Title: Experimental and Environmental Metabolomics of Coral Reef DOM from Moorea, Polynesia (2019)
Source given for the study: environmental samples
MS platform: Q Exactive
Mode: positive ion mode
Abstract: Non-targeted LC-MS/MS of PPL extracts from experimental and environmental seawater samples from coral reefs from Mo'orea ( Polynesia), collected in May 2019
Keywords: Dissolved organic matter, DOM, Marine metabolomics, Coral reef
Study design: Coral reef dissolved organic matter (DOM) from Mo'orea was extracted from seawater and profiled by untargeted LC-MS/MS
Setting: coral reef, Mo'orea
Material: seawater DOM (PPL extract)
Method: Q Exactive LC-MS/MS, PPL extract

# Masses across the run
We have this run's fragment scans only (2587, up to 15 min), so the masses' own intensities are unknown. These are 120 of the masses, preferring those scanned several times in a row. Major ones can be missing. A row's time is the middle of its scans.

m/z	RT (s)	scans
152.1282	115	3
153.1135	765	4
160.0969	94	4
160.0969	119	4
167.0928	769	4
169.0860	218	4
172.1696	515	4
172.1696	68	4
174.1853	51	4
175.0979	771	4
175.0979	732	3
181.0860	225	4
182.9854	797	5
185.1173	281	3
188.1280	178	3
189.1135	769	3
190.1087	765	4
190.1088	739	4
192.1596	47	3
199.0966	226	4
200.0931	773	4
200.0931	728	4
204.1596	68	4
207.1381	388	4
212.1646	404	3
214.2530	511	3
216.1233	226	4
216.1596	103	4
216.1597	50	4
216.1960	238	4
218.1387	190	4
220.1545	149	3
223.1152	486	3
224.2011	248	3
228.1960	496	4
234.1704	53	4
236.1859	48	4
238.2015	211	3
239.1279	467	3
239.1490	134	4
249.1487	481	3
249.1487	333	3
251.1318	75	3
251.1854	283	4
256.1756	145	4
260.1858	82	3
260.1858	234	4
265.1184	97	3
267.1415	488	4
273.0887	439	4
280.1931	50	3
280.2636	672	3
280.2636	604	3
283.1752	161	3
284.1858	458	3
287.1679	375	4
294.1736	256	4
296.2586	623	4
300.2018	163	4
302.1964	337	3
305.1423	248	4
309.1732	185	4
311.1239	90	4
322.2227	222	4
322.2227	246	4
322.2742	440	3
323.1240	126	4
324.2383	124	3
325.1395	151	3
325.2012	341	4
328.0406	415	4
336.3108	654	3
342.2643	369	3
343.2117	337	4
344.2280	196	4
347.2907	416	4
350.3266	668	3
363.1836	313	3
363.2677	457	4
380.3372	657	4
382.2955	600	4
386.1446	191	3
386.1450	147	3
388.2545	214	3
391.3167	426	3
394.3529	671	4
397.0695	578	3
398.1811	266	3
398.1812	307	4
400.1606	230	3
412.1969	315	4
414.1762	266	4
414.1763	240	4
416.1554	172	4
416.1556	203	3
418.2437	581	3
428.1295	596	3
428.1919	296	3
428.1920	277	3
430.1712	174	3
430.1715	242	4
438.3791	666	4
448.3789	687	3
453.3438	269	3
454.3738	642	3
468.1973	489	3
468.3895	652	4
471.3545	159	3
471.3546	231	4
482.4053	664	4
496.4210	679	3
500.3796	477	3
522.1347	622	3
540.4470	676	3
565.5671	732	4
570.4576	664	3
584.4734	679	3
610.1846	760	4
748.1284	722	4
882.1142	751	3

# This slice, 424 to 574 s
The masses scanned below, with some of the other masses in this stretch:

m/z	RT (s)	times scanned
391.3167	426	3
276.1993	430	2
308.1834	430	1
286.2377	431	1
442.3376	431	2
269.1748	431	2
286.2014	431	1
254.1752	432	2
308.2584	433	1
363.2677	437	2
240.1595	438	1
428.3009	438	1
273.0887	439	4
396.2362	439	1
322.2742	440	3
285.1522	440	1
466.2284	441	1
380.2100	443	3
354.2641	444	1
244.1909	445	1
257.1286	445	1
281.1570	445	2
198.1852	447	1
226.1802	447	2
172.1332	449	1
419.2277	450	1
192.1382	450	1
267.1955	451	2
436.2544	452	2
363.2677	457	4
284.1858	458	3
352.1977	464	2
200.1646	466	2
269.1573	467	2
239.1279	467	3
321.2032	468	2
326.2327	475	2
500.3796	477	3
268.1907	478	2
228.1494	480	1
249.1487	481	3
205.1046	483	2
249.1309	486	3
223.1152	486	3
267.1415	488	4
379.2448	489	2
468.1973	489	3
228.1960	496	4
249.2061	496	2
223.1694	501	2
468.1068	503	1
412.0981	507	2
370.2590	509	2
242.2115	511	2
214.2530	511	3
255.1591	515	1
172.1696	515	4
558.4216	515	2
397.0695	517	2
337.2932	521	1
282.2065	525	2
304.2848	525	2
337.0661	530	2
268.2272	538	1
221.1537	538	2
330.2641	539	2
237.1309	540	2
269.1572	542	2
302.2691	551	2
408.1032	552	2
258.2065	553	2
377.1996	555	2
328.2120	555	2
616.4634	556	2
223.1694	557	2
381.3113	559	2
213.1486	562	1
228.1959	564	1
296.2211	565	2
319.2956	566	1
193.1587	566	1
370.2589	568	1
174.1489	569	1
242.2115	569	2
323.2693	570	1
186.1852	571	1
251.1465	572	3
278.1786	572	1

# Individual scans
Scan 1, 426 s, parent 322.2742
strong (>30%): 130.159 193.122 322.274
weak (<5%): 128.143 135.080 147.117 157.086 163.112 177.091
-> Likely formula C20H35NO2 ([M+H]+, ion C20H36NO2+).
Assigned peaks: 322.274: precursor | 193.122: C12H17O2+ | 130.159: C8H20N+

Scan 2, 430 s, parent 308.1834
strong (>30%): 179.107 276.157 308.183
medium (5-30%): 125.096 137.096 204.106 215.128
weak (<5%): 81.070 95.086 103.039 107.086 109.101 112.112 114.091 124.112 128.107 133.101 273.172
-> Ion formula C15H27NNaO4+; adduct and structure open. This ion alone may not settle the call.
Assigned peaks: 308.183: precursor | 276.157: C14H23NNaO3+ | 215.128: C11H19O4+ | 179.107: C11H15O2+ | 137.096: C9H13O+ | 125.096: C8H13O+

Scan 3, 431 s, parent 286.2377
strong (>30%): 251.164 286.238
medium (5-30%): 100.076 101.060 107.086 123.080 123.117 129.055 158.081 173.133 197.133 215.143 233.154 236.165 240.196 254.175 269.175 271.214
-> Ion formula probably C16H32NO3+. This ion alone may not settle the call.

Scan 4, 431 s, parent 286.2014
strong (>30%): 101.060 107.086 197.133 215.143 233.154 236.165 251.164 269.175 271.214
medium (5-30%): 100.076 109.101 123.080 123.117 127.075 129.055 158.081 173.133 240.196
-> Ion formula C15H28NO4+; adduct and structure open.
Assigned peaks: 269.175: C15H25O4+ | 251.164: C15H23O3+ | 240.196: C14H26NO2+ | 236.165: C14H22NO2+ | 233.154: C15H21O2+ | 215.143: C15H19O+ | 197.133: C15H17+ | 173.133: C13H17+ | 158.081: C7H12NO3+ | 129.055: C6H9O3+ | 127.075: C7H11O2+ | 123.117: C9H15+ | 123.080: C8H11O+ | 109.101: C8H13+ | 107.086: C8H11+ | 101.060: C5H9O2+

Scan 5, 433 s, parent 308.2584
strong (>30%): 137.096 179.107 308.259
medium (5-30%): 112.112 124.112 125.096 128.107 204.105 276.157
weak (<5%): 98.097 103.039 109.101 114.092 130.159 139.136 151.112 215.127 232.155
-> Ion formula C19H34NO2+; adduct and structure open.
Assigned peaks: 308.259: precursor | 179.107: C11H15O2+ | 151.112: C10H15O+ | 137.096: C9H13O+ | 128.107: C7H14NO+ | 125.096: C8H13O+ | 124.112: C8H14N+ | 114.092: C6H12NO+ | 112.112: C7H14N+

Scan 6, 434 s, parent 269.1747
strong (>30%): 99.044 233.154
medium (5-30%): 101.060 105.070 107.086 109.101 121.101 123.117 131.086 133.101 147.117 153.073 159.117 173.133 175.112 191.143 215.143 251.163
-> Ion formula C15H25O4+; adduct and structure open.
Assigned peaks: 233.154: C15H21O2+ | 215.143: C15H19O+ | 191.143: C13H19O+ | 175.112: C12H15O+ | 173.133: C13H17+ | 159.117: C12H15+ | 147.117: C11H15+ | 133.101: C10H13+ | 131.086: C10H11+ | 123.117: C9H15+ | 121.101: C9H13+ | 109.101: C8H13+ | 107.086: C8H11+ | 105.070: C8H9+ | 101.060: C5H9O2+ | 99.044: C5H7O2+

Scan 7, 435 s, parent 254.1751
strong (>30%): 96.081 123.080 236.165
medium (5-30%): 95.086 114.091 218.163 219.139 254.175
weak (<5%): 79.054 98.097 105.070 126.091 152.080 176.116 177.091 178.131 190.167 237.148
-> Ion formula C14H24NO3+; adduct and structure open.
Assigned peaks: 254.175: precursor | 236.165: C14H22NO2+ | 219.139: C14H19O2+ | 123.080: C8H11O+ | 114.091: C6H12NO+ | 98.097: C6H12N+ | 96.081: C6H10N+ | 95.086: C7H11+

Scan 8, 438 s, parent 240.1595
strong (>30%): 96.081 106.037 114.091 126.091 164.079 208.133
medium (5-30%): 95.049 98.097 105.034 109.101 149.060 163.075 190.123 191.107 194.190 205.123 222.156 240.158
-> Ion formula C13H22NO3+; adduct and structure open.
Assigned peaks: 240.158: precursor | 208.133: C12H18NO2+ | 205.123: C13H17O2+ | 191.107: C12H15O2+ | 190.123: C12H16NO+ | 163.075: C10H11O2+ | 126.091: C7H12NO+ | 114.091: C6H12NO+ | 109.101: C8H13+ | 105.034: C7H5O+ | 98.097: C6H12N+ | 96.081: C6H10N+ | 95.049: C6H7O+

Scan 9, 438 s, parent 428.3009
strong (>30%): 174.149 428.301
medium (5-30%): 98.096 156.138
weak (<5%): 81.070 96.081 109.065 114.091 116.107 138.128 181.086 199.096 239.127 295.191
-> Ion formula probably C23H42NO6+.
Assigned peaks: 428.301: precursor | 174.149: C9H20NO2+ | 156.138: C9H18NO+ | 98.096: C6H12N+

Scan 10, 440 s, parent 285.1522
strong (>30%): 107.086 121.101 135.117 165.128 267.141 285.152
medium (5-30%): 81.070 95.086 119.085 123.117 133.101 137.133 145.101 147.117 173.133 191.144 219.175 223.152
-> Likely formula C15H24O3S ([M+H]+, ion C15H25O3S+).
Assigned peaks: 285.152: precursor | 267.141: C15H23O2S+ | 223.152: C14H23S+ | 219.175: C15H23O+ | 191.144: C13H19O+ | 173.133: C13H17+ | 165.128: C11H17O+ | 147.117: C11H15+ | 145.101: C11H13+ | 137.133: C10H17+ | 135.117: C10H15+ | 133.101: C10H13+ | 123.117: C9H15+ | 121.101: C9H13+ | 119.085: C9H11+ | 107.086: C8H11+ | 95.086: C7H11+ | 81.070: C6H9+

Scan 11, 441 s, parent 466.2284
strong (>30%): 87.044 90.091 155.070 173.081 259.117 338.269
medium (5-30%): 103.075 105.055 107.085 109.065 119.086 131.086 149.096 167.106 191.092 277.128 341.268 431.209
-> Ion formula C20H36NO11+; adduct and structure open.
Assigned peaks: 277.128: C12H21O7+ | 259.117: C12H19O6+ | 191.092: C8H15O5+ | 173.081: C8H13O4+ | 167.106: C10H15O2+ | 155.070: C8H11O3+ | 149.096: C10H13O+ | 131.086: C10H11+ | 119.086: C9H11+ | 109.065: C7H9O+ | 107.085: C8H11+ | 105.055: C4H9O3+ | 103.075: C5H11O2+ | 87.044: C4H7O2+

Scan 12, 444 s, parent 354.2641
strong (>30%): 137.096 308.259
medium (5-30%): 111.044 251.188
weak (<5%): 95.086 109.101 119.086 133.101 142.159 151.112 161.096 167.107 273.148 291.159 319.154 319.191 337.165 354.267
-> Likely formula C20H35NO4 ([M+H]+, ion C20H36NO4+).
Assigned peaks: 354.267: precursor | 308.259: C19H34NO2+ | 251.188: C15H25NO2+• | 151.112: C10H15O+ | 137.096: C9H13O+ | 111.044: C6H7O2+

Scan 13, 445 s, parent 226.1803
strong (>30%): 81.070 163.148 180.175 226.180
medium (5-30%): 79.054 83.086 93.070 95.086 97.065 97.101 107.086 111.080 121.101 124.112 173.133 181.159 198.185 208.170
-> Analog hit: Brassylic acid | O=C(O)CCCCCCCCCCCC(=O)O | [M+H-H2O]+ | delta -0.9840 | +HN -O. Ion formula C13H24NO2+. Likely change: O replaced by NH (such as acid to amide). Treat the relationship as a lead only.
Assigned peaks: 226.180: precursor | 208.170: C13H22NO+ | 181.159: C12H21O+ | 180.175: C12H22N+ | 173.133: C13H17+ | 163.148: C12H19+ | 124.112: C8H14N+ | 121.101: C9H13+ | 111.080: C7H11O+ | 107.086: C8H11+ | 97.101: C7H13+ | 97.065: C6H9O+ | 95.086: C7H11+ | 93.070: C7H9+ | 83.086: C6H11+ | 81.070: C6H9+ | 79.054: C6H7+

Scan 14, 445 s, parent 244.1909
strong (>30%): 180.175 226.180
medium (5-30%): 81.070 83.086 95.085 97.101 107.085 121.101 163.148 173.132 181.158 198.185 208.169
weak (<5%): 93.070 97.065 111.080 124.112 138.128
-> Likely formula C13H25NO3 ([M+H]+, ion C13H26NO3+). Likely class: Fatty Acyls.
Assigned peaks: 226.180: C13H24NO2+ | 208.169: C13H22NO+ | 198.185: C12H24NO+ | 181.158: C12H21O+ | 180.175: C12H22N+ | 173.132: C13H17+ | 163.148: C12H19+ | 121.101: C9H13+ | 107.085: C8H11+ | 97.101: C7H13+ | 95.085: C7H11+ | 93.070: C7H9+ | 83.086: C6H11+ | 81.070: C6H9+
Possible structures for C13H25NO3 [M+H]+ (probability): 21% 13-amino-13-oxotridecanoic acid, NC(=O)CCCCCCCCCCCC(=O)O (in silico) | 79% other

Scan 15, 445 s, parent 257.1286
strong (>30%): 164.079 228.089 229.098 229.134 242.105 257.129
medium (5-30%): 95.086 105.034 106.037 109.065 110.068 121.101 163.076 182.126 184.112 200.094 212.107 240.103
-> Ion formula C15H17N2O2+; adduct and structure open.
Assigned peaks: 257.129: precursor | 242.105: C14H14N2O2+• | 240.103: C15H14NO2+ | 229.134: C14H17N2O+ | 229.098: C13H13N2O2+ | 228.089: C13H12N2O2+• | 212.107: C14H14NO+ | 200.094: C12H12N2O+• | 184.112: C13H14N+ | 163.076: C10H11O2+ | 121.101: C9H13+ | 109.065: C7H9O+ | 105.034: C7H5O+ | 95.086: C7H11+

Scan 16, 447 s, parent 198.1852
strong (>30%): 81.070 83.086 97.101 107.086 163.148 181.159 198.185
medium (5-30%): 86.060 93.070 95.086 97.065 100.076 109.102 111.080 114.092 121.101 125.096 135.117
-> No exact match. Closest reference: 3-hydroxylauric acid, CCCCCCCCCC(O)CC(=O)O ([M+H-H2O]+ 199.1693), shifted by -0.9840 (+HN -O). That gives C12H24NO+. Likely change: O replaced by NH (such as acid to amide).
Assigned peaks: 198.185: precursor | 181.159: C12H21O+ | 163.148: C12H19+ | 135.117: C10H15+ | 125.096: C8H13O+ | 121.101: C9H13+ | 114.092: C6H12NO+ | 111.080: C7H11O+ | 109.102: C8H13+ | 107.086: C8H11+ | 100.076: C5H10NO+ | 97.101: C7H13+ | 97.065: C6H9O+ | 95.086: C7H11+ | 93.070: C7H9+ | 86.060: C4H8NO+ | 83.086: C6H11+ | 81.070: C6H9+

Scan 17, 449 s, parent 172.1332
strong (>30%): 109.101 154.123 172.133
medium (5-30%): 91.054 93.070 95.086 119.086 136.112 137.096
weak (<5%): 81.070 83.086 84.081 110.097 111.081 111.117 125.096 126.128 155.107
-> Level 2: gabapentin | C9H17NO2 | [M+H]+ | NCC1(CC(=O)O)CCCCC1 No standard was run, so an isomer is possible. (Carboxylic acids and derivatives).
Assigned peaks: 172.133: precursor | 155.107: C9H15O2+ | 154.123: C9H16NO+ | 137.096: C9H13O+ | 136.112: C9H14N+ | 126.128: C8H16N+ | 119.086: C9H11+ | 110.097: C7H12N+ | 109.101: C8H13+ | 95.086: C7H11+ | 93.070: C7H9+ | 91.054: C7H7+ | 81.070: C6H9+

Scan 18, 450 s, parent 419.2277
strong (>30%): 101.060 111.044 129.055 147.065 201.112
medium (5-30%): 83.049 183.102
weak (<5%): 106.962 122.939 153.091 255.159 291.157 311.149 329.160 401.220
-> Tentative: (AA-BD)2 linear (C20H34O9, [M+H]+), O=C(O)CCCCC(=O)OCCCCOC(=O)CCCCC(=O)OCCCCO, or a close isomer.
Assigned peaks: 329.160: C16H25O7+ | 255.159: C14H23O4+ | 201.112: C10H17O4+ | 183.102: C10H15O3+ | 147.065: C6H11O4+ | 129.055: C6H9O3+ | 111.044: C6H7O2+ | 101.060: C5H9O2+ | 83.049: C5H7O+

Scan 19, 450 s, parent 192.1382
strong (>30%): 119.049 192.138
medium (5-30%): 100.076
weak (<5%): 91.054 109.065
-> Best structure, with high confidence: DEET, CCN(CC)C(=O)c1cccc(C)c1 (C12H17NO, [M+H]+). Likely class: Benzene and substituted derivatives.
Assigned peaks: 192.138: precursor | 119.049: C8H7O+ | 100.076: C5H10NO+
Possible structures for C12H17NO [M+H]+ (probability): 94% DEET, CCN(CC)C(=O)c1cccc(C)c1 | 6% other

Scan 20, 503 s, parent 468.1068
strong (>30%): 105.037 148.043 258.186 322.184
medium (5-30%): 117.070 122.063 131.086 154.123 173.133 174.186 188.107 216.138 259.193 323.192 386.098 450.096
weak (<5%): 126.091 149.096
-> Mass differences fit H2O to 450.096. Small ions: 174.186 C10H24NO+, 173.133 C13H17+, 154.123 C9H16NO+, 131.086 C10H11+, 117.070 C9H9+.

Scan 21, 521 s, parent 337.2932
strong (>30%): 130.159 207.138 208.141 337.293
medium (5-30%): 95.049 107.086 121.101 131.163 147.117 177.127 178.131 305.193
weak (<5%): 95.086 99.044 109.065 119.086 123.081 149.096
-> Ion formula probably C21H38NO2+. What was isolated is the M+1 isotope of that ion.

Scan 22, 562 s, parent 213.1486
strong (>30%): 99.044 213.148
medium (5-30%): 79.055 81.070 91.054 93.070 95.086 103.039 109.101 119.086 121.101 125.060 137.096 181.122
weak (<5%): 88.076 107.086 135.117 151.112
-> Ion formula C12H21O3+; adduct and structure open.
Assigned peaks: 213.148: precursor | 181.122: C11H17O2+ | 151.112: C10H15O+ | 137.096: C9H13O+ | 125.060: C7H9O2+ | 121.101: C9H13+ | 119.086: C9H11+ | 109.101: C8H13+ | 107.086: C8H11+ | 103.039: C4H7O3+ | 99.044: C5H7O2+ | 95.086: C7H11+ | 93.070: C7H9+ | 91.054: C7H7+ | 81.070: C6H9+ | 79.055: C6H7+

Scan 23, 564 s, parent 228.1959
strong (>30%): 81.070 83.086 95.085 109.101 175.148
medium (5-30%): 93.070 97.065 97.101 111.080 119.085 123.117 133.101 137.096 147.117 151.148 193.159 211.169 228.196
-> Ion formula C13H26NO2+; adduct and structure open. Likely class: Fatty Acyls.
Assigned peaks: 228.196: precursor | 211.169: C13H23O2+ | 193.159: C13H21O+ | 175.148: C13H19+ | 151.148: C11H19+ | 147.117: C11H15+ | 133.101: C10H13+ | 123.117: C9H15+ | 119.085: C9H11+ | 111.080: C7H11O+ | 109.101: C8H13+ | 97.101: C7H13+ | 97.065: C6H9O+ | 95.085: C7H11+ | 93.070: C7H9+ | 83.086: C6H11+ | 81.070: C6H9+

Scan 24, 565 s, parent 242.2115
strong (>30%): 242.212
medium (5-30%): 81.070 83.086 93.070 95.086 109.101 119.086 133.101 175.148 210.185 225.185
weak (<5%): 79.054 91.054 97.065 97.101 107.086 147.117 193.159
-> Ion formula C14H28NO2+; adduct and structure open.
Assigned peaks: 242.212: precursor | 225.185: C14H25O2+ | 210.185: C13H24NO+ | 193.159: C13H21O+ | 175.148: C13H19+ | 147.117: C11H15+ | 133.101: C10H13+ | 119.086: C9H11+ | 109.101: C8H13+ | 107.086: C8H11+ | 97.101: C7H13+ | 97.065: C6H9O+ | 95.086: C7H11+ | 93.070: C7H9+ | 91.054: C7H7+ | 83.086: C6H11+ | 81.070: C6H9+ | 79.054: C6H7+

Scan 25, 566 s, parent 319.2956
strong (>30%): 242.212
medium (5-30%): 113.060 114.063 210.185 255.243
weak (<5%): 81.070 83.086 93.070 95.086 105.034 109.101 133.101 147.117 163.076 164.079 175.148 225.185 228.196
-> Ion formula C17H39N2O3+; adduct and structure open. This ion alone may not settle the call.
Assigned peaks: 255.243: C15H31N2O+ | 242.212: C14H28NO2+ | 113.060: C6H9O2+ | 95.086: C7H11+

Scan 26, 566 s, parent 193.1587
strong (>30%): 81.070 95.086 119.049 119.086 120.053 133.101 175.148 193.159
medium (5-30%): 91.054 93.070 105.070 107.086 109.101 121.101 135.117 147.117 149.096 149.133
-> Ion formula C13H21O+; adduct and structure open. May be an in-source fragment.
Assigned peaks: 193.159: precursor | 175.148: C13H19+ | 149.133: C11H17+ | 149.096: C10H13O+ | 147.117: C11H15+ | 135.117: C10H15+ | 133.101: C10H13+ | 121.101: C9H13+ | 119.086: C9H11+ | 109.101: C8H13+ | 107.086: C8H11+ | 105.070: C8H9+ | 95.086: C7H11+ | 93.070: C7H9+ | 91.054: C7H7+ | 81.070: C6H9+

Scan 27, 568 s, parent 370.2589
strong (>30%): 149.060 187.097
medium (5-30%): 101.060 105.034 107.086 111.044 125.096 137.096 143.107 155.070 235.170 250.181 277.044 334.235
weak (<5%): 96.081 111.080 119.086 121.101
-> Likely formula C20H32O5 ([M+NH4]+, ion C20H36NO5+).
Assigned peaks: 250.181: C15H24NO2+ | 235.170: C15H23O2+ | 187.097: C9H15O4+ | 155.070: C8H11O3+ | 149.060: C9H9O2+ | 143.107: C8H15O2+ | 137.096: C9H13O+ | 125.096: C8H13O+ | 121.101: C9H13+ | 119.086: C9H11+ | 111.080: C7H11O+ | 111.044: C6H7O2+ | 107.086: C8H11+ | 105.034: C7H5O+ | 101.060: C5H9O2+

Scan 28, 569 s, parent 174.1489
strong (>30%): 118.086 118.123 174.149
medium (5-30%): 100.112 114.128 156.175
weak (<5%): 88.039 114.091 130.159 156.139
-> Likely formula C9H19NO2 ([M+H]+, ion C9H20NO2+).
Assigned peaks: 174.149: precursor | 156.139: C9H18NO+ | 130.159: C8H20N+ | 118.123: C6H16NO+ | 118.086: C5H12NO2+ | 114.128: C7H16N+ | 114.091: C6H12NO+ | 100.112: C6H14N+ | 88.039: C3H6NO2+

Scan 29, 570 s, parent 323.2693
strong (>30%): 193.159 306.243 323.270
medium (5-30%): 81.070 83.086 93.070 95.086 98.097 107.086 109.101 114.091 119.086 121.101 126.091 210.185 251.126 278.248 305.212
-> Ion formula C19H35N2O2+; adduct and structure open.
Assigned peaks: 323.270: precursor | 306.243: C19H32NO2+ | 278.248: C18H32NO+ | 210.185: C13H24NO+ | 193.159: C13H21O+ | 126.091: C7H12NO+ | 121.101: C9H13+ | 119.086: C9H11+ | 114.091: C6H12NO+ | 109.101: C8H13+ | 107.086: C8H11+ | 98.097: C6H12N+ | 95.086: C7H11+ | 93.070: C7H9+ | 83.086: C6H11+ | 81.070: C6H9+

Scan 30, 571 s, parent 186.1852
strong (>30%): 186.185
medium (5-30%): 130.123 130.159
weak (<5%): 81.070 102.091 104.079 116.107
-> Likely formula C11H23NO ([M+H]+, ion C11H24NO+). Likely class: Carboxylic acids and derivatives.
Assigned peaks: 186.185: precursor | 130.159: C8H20N+ | 130.123: C7H16NO+ | 102.091: C5H12NO+
Possible structures for C11H23NO [M+H]+ (probability): 20% N,N-dibutylpropanamide, CCCCN(CCCC)C(=O)CC | 80% other

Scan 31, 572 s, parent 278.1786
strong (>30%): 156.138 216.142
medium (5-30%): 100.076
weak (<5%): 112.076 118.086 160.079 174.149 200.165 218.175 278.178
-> Likely formula C13H27NO3S ([M+H]+, ion C13H28NO3S+).
Assigned peaks: 278.178: precursor | 216.142: C11H22NOS+ | 156.138: C9H18NO+ | 100.076: C5H10NO+
Possible structures for C13H27NO3S [M+H]+ (probability): 12% CCCCN(CCCC)C(=O)SCCOCCO (in silico) | 88% other

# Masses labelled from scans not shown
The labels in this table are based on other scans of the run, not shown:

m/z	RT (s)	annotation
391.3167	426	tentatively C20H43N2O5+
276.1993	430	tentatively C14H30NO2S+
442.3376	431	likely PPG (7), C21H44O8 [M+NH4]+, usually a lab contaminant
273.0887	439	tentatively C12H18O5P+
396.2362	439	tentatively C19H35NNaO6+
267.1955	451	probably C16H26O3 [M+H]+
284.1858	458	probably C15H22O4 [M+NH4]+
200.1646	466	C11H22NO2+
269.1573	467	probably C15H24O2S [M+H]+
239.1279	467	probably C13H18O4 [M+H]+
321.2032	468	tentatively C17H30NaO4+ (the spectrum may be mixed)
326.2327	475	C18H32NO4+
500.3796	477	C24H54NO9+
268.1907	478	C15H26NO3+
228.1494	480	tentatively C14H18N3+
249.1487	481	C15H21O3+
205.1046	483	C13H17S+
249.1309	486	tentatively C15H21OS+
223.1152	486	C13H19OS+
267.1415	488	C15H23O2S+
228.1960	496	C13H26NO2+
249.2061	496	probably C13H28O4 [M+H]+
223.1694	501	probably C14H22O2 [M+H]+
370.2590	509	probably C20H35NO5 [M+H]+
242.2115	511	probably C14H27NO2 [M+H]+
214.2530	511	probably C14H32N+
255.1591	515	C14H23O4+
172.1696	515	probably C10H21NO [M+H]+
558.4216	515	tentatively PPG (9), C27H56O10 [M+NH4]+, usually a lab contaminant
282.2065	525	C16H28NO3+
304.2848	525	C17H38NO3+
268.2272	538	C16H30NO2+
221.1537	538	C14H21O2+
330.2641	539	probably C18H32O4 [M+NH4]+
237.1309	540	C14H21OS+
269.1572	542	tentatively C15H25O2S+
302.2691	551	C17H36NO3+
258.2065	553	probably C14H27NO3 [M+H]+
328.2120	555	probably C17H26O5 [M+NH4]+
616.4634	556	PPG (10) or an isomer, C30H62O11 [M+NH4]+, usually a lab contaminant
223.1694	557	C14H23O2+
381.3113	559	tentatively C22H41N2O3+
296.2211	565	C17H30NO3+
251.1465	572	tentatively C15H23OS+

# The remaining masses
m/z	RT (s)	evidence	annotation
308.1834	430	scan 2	probably C15H27NNaO4+
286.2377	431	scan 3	tentatively C16H32NO3+
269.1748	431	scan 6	C15H25O4+
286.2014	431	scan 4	C15H28NO4+
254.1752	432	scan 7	C14H24NO3+
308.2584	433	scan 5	C19H34NO2+
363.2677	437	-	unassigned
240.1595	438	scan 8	C13H22NO3+
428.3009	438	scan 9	tentatively C23H42NO6+
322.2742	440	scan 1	probably C20H35NO2 [M+H]+
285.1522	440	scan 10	probably C15H24O3S [M+H]+
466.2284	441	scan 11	C20H36NO11+
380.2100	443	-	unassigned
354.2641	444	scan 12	probably C20H35NO4 [M+H]+
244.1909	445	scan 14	probably C13H25NO3 [M+H]+
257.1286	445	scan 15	C15H17N2O2+
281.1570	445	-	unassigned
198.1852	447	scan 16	C12H24NO+
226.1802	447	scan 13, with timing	probably [M+H-H2O]+ of the molecule that gives 244.1909 (C13H25NO3)
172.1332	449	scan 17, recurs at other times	putatively gabapentin, C9H17NO2 [M+H]+ (perhaps background, or a peak's tail)
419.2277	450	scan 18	tentatively (AA-BD)2 linear or an isomer, C20H34O9 [M+H]+, usually a lab contaminant
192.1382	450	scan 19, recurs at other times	DEET, C12H17NO [M+H]+ (perhaps background, or a peak's tail)
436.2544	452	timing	probably [M+NH4]+ of the molecule that gives 419.2277 (tentatively (AA-BD)2 linear or an isomer), usually a lab contaminant
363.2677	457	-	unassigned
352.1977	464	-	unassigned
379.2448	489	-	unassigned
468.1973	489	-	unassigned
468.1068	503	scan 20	unassigned
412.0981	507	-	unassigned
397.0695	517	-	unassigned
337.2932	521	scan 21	perhaps an isotope peak of C21H38NO2+
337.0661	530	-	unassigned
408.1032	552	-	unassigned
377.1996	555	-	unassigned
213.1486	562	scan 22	C12H21O3+
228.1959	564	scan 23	C13H26NO2+
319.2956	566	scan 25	probably C17H39N2O3+
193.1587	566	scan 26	C13H21O+
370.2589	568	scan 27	probably C20H32O5 [M+NH4]+
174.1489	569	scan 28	probably C9H19NO2 [M+H]+
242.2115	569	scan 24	C14H28NO2+
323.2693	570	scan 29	C19H35N2O2+
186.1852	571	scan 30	probably C11H23NO [M+H]+
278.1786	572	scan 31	probably C13H27NO3S [M+H]+

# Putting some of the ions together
- At 445 s, 2 masses probably come from one molecule, C13H25NO3: 244.1909 [M+H]+ and 226.1802 [M+H-H2O]+.
- At 450 s, 2 masses probably come from one molecule, tentatively (AA-BD)2 linear or an isomer (C20H34O9), usually a lab contaminant: 419.2277 [M+H]+ and 436.2544 [M+NH4]+.